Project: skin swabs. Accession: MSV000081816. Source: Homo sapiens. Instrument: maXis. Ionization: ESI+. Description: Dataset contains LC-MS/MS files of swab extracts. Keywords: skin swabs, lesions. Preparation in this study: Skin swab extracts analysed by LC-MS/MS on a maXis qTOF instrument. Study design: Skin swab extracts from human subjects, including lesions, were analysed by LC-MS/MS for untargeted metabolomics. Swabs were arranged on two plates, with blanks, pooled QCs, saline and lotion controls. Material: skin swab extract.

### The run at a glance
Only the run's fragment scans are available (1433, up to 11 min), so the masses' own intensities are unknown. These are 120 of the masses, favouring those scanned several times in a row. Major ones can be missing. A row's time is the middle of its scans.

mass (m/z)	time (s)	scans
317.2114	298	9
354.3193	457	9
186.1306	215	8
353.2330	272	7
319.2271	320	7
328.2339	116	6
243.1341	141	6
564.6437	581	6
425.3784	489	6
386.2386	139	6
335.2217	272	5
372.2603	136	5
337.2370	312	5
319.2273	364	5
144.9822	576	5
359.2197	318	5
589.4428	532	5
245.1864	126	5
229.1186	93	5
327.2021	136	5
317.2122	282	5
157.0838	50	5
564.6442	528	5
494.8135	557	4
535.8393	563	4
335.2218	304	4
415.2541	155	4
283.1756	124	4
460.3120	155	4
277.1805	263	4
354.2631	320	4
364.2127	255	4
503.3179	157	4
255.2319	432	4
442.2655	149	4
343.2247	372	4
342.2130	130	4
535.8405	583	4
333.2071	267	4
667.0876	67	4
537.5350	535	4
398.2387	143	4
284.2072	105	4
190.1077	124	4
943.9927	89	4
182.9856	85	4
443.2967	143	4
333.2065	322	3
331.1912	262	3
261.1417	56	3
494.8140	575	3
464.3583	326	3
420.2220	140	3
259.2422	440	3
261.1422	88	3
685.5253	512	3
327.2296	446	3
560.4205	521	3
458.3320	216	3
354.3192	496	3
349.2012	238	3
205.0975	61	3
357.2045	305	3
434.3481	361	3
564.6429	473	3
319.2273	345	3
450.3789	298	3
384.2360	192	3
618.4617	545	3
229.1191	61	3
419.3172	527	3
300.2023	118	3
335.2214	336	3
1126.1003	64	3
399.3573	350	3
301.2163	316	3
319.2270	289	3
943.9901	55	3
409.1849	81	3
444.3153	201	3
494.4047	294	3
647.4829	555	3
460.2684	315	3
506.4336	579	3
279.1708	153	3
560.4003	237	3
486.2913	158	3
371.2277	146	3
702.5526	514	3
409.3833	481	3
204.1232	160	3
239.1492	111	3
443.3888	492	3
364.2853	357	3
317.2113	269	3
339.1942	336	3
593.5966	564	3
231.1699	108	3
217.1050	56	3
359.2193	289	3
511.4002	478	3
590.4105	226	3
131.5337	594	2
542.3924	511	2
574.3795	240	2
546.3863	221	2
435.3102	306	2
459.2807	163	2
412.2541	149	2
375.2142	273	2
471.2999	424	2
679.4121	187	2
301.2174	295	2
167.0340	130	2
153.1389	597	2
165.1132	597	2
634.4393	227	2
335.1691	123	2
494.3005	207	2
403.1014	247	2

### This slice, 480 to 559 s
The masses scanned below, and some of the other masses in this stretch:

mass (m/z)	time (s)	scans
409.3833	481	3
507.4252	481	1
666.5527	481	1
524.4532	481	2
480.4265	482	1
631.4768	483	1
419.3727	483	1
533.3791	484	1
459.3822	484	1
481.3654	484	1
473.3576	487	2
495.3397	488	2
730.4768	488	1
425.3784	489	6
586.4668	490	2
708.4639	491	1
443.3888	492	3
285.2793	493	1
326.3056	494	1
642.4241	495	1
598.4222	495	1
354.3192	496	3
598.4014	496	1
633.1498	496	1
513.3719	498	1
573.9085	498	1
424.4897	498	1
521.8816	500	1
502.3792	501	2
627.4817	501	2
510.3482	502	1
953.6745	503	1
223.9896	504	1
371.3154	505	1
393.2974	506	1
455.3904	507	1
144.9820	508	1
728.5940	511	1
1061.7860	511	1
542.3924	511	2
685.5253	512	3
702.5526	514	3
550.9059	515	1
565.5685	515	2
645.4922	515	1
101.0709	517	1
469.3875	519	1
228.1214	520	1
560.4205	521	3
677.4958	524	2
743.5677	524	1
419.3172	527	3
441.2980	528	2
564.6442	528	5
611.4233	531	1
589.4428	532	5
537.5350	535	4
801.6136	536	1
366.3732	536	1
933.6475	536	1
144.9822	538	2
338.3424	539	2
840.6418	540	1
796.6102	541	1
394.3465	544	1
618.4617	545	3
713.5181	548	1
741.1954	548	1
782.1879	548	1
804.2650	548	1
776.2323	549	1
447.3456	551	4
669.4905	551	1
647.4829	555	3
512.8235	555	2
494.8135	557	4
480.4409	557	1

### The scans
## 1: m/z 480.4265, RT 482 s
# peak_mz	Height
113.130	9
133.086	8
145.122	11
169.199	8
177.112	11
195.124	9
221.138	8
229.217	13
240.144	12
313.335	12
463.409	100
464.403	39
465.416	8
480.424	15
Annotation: Composition C26H58NO6+; not identified further. A better scan would help confirm this.

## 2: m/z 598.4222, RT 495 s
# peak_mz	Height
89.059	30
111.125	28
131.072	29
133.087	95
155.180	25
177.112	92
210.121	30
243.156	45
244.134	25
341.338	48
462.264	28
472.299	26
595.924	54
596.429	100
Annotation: Small ions: 155.180 C11H23+, 89.059 C4H9O2+. Often a marker: 89.059 (polyethylene glycol unit); isomers are possible.

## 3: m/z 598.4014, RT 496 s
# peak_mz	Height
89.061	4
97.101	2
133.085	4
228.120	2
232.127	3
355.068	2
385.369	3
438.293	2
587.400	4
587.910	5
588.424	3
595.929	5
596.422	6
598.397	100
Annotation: Small ions: 97.101 C7H13+, 89.061 C4H9O2+. Often a marker: 89.061 (polyethylene glycol unit); isomers are possible.

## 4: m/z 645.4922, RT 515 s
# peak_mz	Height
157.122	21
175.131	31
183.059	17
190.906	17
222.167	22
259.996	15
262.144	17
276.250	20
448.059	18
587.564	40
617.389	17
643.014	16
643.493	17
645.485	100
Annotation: Best ion formula, uncertain: C34H70NaO9+. This ion alone may not settle the call. Much of the strong signal is not assigned to this ion.

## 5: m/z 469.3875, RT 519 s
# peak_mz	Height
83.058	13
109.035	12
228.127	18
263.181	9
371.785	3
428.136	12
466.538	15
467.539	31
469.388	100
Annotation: Composition C26H54NaO5+; not identified further. This ion alone may not settle the call.

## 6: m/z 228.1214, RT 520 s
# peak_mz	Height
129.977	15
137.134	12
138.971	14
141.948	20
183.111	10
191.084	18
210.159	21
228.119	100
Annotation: Composition C9H19NNaO4+; not identified further. This ion alone may not settle the call.

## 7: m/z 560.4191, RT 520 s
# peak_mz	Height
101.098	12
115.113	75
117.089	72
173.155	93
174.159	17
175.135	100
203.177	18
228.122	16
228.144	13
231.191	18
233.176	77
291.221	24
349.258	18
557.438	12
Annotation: Small ions: 101.098 C6H13O+.

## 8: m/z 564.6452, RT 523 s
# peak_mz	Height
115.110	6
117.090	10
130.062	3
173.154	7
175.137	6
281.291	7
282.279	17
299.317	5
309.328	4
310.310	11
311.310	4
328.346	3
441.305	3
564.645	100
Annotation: Best ion formula, uncertain: C39H82N+. A better scan would help confirm this.

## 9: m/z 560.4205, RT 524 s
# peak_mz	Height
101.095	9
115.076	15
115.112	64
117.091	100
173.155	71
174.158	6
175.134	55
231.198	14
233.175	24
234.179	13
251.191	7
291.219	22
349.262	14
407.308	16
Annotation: Small ions: 173.155 C10H21O2+.

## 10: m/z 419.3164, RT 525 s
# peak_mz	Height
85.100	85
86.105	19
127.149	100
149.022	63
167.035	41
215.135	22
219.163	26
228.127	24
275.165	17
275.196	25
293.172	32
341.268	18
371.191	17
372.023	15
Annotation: Tentatively Diisononyl phthalate, CC(C)CCCCCCOC(=O)c1ccccc1C(=O)OCCCCCCC(C)C or a related isomer (C26H42O4, [M+H]+). Class: Benzene and substituted derivatives.
Possible structures for C26H42O4 [M+H]+ (probability): Diisononyl phthalate, CC(C)CCCCCCOC(=O)c1ccccc1C(=O)OCCCCCCC(C)C (40%); Bis(3,5,5-trimethylhexyl) phthalate, CC(CCOC(=O)c1ccccc1C(=O)OCCC(C)CC(C)(C)C)CC(C)(C)C (6%); Di(2,6-dimethyl-4-heptyl) phthalate, CC(C)CC(CC(C)C)OC(=O)c1ccccc1C(=O)OC(CC(C)C)CC(C)C (3%); bis(4,6-dimethylheptyl) benzene-1,2-dicarboxylate, CC(C)CC(C)CCCOC(=O)c1ccccc1C(=O)OCCCC(C)CC(C)C (3%); other (48%)
Peak formulas, by exact mass: 85.100 C6H13+; 127.149 C9H19+; 149.022 C8H5O3+; 167.035 C8H7O4+; 275.165 C17H23O3+; 293.172 C17H25O4+; 341.268 C20H37O4+ loss of C6H6

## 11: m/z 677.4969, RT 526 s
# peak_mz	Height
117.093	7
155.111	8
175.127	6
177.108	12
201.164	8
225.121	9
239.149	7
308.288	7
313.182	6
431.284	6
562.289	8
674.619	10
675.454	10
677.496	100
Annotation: Small ions: 117.093 C6H13O2+.

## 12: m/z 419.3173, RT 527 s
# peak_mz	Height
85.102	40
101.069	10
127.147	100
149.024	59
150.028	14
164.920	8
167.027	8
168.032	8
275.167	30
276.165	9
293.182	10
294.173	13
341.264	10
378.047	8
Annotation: Ion C26H43O4+, likely [M+H]+ of C26H42O4; structure open. Class: Benzene and substituted derivatives. A better scan would help confirm this.
Possible structures for C26H42O4 [M+H]+ (probability): Diisononyl phthalate, CC(C)CCCCCCOC(=O)c1ccccc1C(=O)OCCCCCCC(C)C (17%); Octyl decyl phthalate, CCCCCCCCCCOC(=O)c1ccccc1C(=O)OCCCCCCCC (3%); bis(3,4,4-trimethylhexyl) benzene-1,2-dicarboxylate, CCC(C)(C)C(C)CCOC(=O)c1ccccc1C(=O)OCCC(C)C(C)(C)CC (3%); bis(4,5,5-trimethylhexyl) benzene-1,2-dicarboxylate, CC(CCCOC(=O)c1ccccc1C(=O)OCCCC(C)C(C)(C)C)C(C)(C)C (3%); other (74%)
Peak formulas, by exact mass: 85.102 C6H13+; 127.147 C9H19+; 149.024 C8H5O3+; 275.167 C17H23O3+; 341.264 C20H37O4+ loss of C6H6

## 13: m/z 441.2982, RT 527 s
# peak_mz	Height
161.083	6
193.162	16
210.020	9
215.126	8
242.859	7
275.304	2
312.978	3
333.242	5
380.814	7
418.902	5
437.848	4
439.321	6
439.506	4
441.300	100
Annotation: Appears at about the same time as scan 10, and the two masses fit one molecule, C26H42O4, as [M+H]+ there and [M+Na]+ here. So this ion is probably C26H42NaO4+.

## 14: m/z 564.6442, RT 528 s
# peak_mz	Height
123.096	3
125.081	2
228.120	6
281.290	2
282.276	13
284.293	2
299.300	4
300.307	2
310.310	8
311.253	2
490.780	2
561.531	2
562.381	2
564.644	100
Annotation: Best ion formula, uncertain: C39H82N+. A better scan would help confirm this.

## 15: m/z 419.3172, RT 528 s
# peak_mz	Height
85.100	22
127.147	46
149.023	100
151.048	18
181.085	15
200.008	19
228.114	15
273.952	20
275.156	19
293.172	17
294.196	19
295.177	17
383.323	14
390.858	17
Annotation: Ion C26H43O4+, likely [M+H]+ of C26H42O4; structure open. Class: Benzene and substituted derivatives.
Possible structures for C26H42O4 [M+H]+ (probability): Diisononyl phthalate, CC(C)CCCCCCOC(=O)c1ccccc1C(=O)OCCCCCCC(C)C (4%); Di(2,6-dimethyl-4-heptyl) phthalate, CC(C)CC(CC(C)C)OC(=O)c1ccccc1C(=O)OC(CC(C)C)CC(C)C (3%); Octyl decyl phthalate, CCCCCCCCCCOC(=O)c1ccccc1C(=O)OCCCCCCCC (3%); other (90%)
Peak formulas, by exact mass: 85.100 C6H13+; 127.147 C9H19+; 149.023 C8H5O3+; 181.085 C10H13O3+; 293.172 C17H25O4+

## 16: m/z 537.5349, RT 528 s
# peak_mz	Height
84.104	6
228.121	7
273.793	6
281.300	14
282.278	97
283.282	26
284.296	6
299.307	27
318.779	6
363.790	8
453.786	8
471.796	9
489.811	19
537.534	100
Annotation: Best ion formula, uncertain: C34H69N2O2+.
Possible structures for C34H68N2O2 [M+H]+ (probability): N-[2-(hexadecanoylamino)ethyl]hexadecanamide, CCCCCCCCCCCCCCCC(=O)NCCNC(=O)CCCCCCCCCCCCCCC (38%); 2-hexyl-N-[2-(2-hexyldecanoylamino)ethyl]decanamide, CCCCCCCCC(CCCCCC)C(=O)NCCNC(=O)C(CCCCCC)CCCCCCCC (3%); other (59%)
Peak formulas, by exact mass: 282.278 C18H36NO+; 284.296 C18H38NO+; 299.307 C18H39N2O+; 537.534 C34H69N2O2+ precursor

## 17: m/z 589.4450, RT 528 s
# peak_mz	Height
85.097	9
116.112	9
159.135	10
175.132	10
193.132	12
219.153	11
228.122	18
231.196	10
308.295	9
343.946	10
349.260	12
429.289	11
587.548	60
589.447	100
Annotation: No confident match or formula.

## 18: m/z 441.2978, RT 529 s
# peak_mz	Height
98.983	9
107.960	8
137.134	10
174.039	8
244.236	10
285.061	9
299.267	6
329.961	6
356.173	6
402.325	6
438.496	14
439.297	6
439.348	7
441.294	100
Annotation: Elutes with scan 10, and the two masses fit one molecule, C26H42O4, as [M+H]+ there and [M+Na]+ here. That would make the ion C26H42NaO4+.

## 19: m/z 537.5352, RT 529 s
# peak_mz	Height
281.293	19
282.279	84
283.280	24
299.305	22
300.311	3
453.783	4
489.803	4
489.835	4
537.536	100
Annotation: Tentatively N-[2-(hexadecanoylamino)ethyl]hexadecanamide, CCCCCCCCCCCCCCCC(=O)NCCNC(=O)CCCCCCCCCCCCCCC or a related isomer (C34H68N2O2, [M+H]+). A better scan would help confirm this.
Peak formulas, by exact mass: 281.293 C18H37N2+; 282.279 C18H36NO+; 299.305 C18H39N2O+; 537.536 C34H69N2O2+ precursor

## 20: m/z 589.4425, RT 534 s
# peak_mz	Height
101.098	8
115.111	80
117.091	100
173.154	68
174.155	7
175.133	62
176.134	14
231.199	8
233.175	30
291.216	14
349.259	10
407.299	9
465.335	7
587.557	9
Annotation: Ranked ion formulas (unconfirmed): C31H61N2O8+, score 0.23.

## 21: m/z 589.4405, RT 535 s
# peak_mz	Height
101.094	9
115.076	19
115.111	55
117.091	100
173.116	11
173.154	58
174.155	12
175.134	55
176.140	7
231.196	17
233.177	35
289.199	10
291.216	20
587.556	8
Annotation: Ranked ion formulas (unconfirmed): C31H61N2O8+, score 0.20.

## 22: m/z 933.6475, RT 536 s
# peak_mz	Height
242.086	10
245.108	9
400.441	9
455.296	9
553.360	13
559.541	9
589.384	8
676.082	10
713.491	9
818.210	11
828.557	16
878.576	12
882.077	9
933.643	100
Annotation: Best ion formula, uncertain: C48H94NaO15+. This ion alone may not settle the call.

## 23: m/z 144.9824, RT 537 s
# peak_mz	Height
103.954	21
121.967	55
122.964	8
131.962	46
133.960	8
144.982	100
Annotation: Likely inorganic or metal-containing ion.

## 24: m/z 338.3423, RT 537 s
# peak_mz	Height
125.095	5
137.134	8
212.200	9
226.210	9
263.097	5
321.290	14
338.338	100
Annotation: Best ion formula, uncertain: C22H44NO+. A better scan would help confirm this.

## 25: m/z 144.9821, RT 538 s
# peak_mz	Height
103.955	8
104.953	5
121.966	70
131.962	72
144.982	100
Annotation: Likely iron adduct ion: FeC3H7NO2+.

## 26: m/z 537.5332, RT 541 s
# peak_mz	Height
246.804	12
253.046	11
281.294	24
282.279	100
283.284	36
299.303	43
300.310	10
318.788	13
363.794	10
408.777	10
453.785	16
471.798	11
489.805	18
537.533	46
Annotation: Best ion formula, uncertain: C34H69N2O2+. A better scan would help confirm this.
Possible structures for C34H68N2O2 [M+H]+ (probability): N-[2-(hexadecanoylamino)ethyl]hexadecanamide, CCCCCCCCCCCCCCCC(=O)NCCNC(=O)CCCCCCCCCCCCCCC (24%); other (76%)
Peak formulas, by exact mass: 281.294 C18H37N2+; 282.279 C18H36NO+; 299.303 C18H39N2O+; 537.533 C34H69N2O2+ precursor

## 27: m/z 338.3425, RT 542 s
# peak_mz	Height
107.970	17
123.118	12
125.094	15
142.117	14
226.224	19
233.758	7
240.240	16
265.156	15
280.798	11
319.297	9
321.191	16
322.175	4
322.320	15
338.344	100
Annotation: Best ion formula, uncertain: C22H44NO+. A better scan would help confirm this.

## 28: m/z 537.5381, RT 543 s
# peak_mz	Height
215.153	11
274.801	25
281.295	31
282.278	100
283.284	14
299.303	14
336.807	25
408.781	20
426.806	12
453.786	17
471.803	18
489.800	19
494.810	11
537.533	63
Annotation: Best ion formula, uncertain: C34H69N2O2+. A better scan would help confirm this.

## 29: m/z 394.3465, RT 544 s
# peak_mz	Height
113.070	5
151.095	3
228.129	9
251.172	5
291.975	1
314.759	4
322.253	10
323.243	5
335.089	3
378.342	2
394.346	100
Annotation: Best ion formula, uncertain: C28H44N+. A better scan would help confirm this.

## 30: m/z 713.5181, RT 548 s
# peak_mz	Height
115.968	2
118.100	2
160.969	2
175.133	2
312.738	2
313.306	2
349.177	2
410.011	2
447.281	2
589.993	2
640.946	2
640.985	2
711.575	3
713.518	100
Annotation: Best ion formula, uncertain: C38H74NaO10+. This ion alone may not settle the call.

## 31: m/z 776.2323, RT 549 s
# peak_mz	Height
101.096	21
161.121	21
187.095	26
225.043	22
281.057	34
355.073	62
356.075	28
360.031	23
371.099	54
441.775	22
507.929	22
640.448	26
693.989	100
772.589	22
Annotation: Likely siloxane background ion. A better scan would help confirm this.

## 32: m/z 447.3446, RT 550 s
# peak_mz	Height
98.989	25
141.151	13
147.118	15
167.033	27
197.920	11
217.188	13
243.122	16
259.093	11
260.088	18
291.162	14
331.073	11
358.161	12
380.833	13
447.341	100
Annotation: Best ion formula, uncertain: C28H47O4+. A better scan would help confirm this. Much of the strong signal is not assigned to this ion.

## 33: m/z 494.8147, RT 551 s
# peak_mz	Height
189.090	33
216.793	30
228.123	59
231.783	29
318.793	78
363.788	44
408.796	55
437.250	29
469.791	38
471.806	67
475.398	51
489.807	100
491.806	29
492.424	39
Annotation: Not annotated.

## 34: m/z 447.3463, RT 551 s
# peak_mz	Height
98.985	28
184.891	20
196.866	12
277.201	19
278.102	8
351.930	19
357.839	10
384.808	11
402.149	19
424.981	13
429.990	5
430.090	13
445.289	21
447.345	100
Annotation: Best ion formula, uncertain: C28H47O4+. A better scan would help confirm this. Much of the strong signal is not assigned to this ion.

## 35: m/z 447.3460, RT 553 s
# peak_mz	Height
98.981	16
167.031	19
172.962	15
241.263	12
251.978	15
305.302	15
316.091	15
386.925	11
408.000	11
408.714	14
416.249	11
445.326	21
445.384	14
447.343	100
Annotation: Best ion formula, uncertain: C28H47O4+. A better scan would help confirm this. Much of the strong signal is not assigned to this ion.

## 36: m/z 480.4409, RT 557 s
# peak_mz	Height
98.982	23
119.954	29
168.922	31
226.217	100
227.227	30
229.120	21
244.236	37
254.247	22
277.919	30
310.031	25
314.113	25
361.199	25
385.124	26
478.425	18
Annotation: A weak lead: Cer 30:1;O3, C30H59NO4, [M+H-H2O]+. Much of the strong signal is not assigned to this ion.

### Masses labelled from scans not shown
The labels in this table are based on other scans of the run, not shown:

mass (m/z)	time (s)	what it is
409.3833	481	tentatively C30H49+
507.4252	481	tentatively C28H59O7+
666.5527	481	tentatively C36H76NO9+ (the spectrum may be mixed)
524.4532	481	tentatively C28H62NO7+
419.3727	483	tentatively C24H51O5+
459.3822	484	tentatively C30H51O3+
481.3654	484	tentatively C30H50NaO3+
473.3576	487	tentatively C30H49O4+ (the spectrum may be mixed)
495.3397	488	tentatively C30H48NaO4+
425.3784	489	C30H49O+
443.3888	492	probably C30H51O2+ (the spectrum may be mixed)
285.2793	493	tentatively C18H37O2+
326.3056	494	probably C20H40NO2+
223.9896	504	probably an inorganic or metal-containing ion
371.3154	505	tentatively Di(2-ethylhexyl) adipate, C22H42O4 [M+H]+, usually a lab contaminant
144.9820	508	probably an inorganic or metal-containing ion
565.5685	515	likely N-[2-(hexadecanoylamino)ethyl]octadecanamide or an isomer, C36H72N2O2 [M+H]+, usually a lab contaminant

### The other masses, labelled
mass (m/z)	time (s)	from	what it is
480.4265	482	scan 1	probably C26H58NO6+
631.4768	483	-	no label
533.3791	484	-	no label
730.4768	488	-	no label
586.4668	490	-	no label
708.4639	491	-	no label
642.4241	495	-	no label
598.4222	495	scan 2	no label
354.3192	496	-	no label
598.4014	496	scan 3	no label
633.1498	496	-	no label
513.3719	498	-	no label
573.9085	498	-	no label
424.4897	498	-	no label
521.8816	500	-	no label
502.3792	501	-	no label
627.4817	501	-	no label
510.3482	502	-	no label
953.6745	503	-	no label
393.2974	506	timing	probably [M+Na]+ of the molecule that gives 371.3154 (tentatively Di(2-ethylhexyl) adipate), usually a lab contaminant
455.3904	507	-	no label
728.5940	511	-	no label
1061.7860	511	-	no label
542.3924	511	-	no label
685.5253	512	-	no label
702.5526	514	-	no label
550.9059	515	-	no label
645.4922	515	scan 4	tentatively C34H70NaO9+ (the spectrum may be mixed)
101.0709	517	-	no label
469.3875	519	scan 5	probably C26H54NaO5+
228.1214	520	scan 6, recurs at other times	probably C9H19NNaO4+ (perhaps background, or a peak's tail)
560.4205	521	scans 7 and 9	no label
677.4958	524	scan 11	no label
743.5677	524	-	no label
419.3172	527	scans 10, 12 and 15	tentatively Diisononyl phthalate or an isomer, C26H42O4 [M+H]+, usually a lab contaminant
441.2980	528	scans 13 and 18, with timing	probably [M+Na]+ of the molecule that gives 419.3172 (tentatively Diisononyl phthalate or an isomer), usually a lab contaminant
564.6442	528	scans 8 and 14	tentatively C39H82N+
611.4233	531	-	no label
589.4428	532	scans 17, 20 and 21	no label
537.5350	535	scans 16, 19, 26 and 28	tentatively N-[2-(hexadecanoylamino)ethyl]hexadecanamide or an isomer, C34H68N2O2 [M+H]+, usually a lab contaminant
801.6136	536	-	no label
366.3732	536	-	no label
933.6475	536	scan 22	tentatively C48H94NaO15+
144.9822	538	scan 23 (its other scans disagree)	probably an inorganic or metal-containing ion
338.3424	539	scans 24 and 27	tentatively C22H44NO+
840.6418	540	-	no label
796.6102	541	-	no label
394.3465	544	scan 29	tentatively C28H44N+
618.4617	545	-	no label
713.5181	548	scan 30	tentatively C38H74NaO10+
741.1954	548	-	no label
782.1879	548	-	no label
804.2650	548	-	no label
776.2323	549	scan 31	probably a siloxane background ion
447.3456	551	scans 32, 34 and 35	tentatively C28H47O4+ (the spectrum may be mixed)
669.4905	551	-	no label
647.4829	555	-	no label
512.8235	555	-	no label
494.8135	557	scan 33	no label
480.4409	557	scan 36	tentatively Cer 30:1;O3, C30H59NO4 [M+H-H2O]+ (the spectrum may be mixed)

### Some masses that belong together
- At 505 s, 2 masses probably come from one molecule, tentatively Di(2-ethylhexyl) adipate (C22H42O4), usually a lab contaminant: 371.3154 [M+H]+ and 393.2974 [M+Na]+.
- At 527 s, 2 masses probably come from one molecule, tentatively Diisononyl phthalate or an isomer (C26H42O4), usually a lab contaminant: 419.3172 [M+H]+ and 441.2980 [M+Na]+.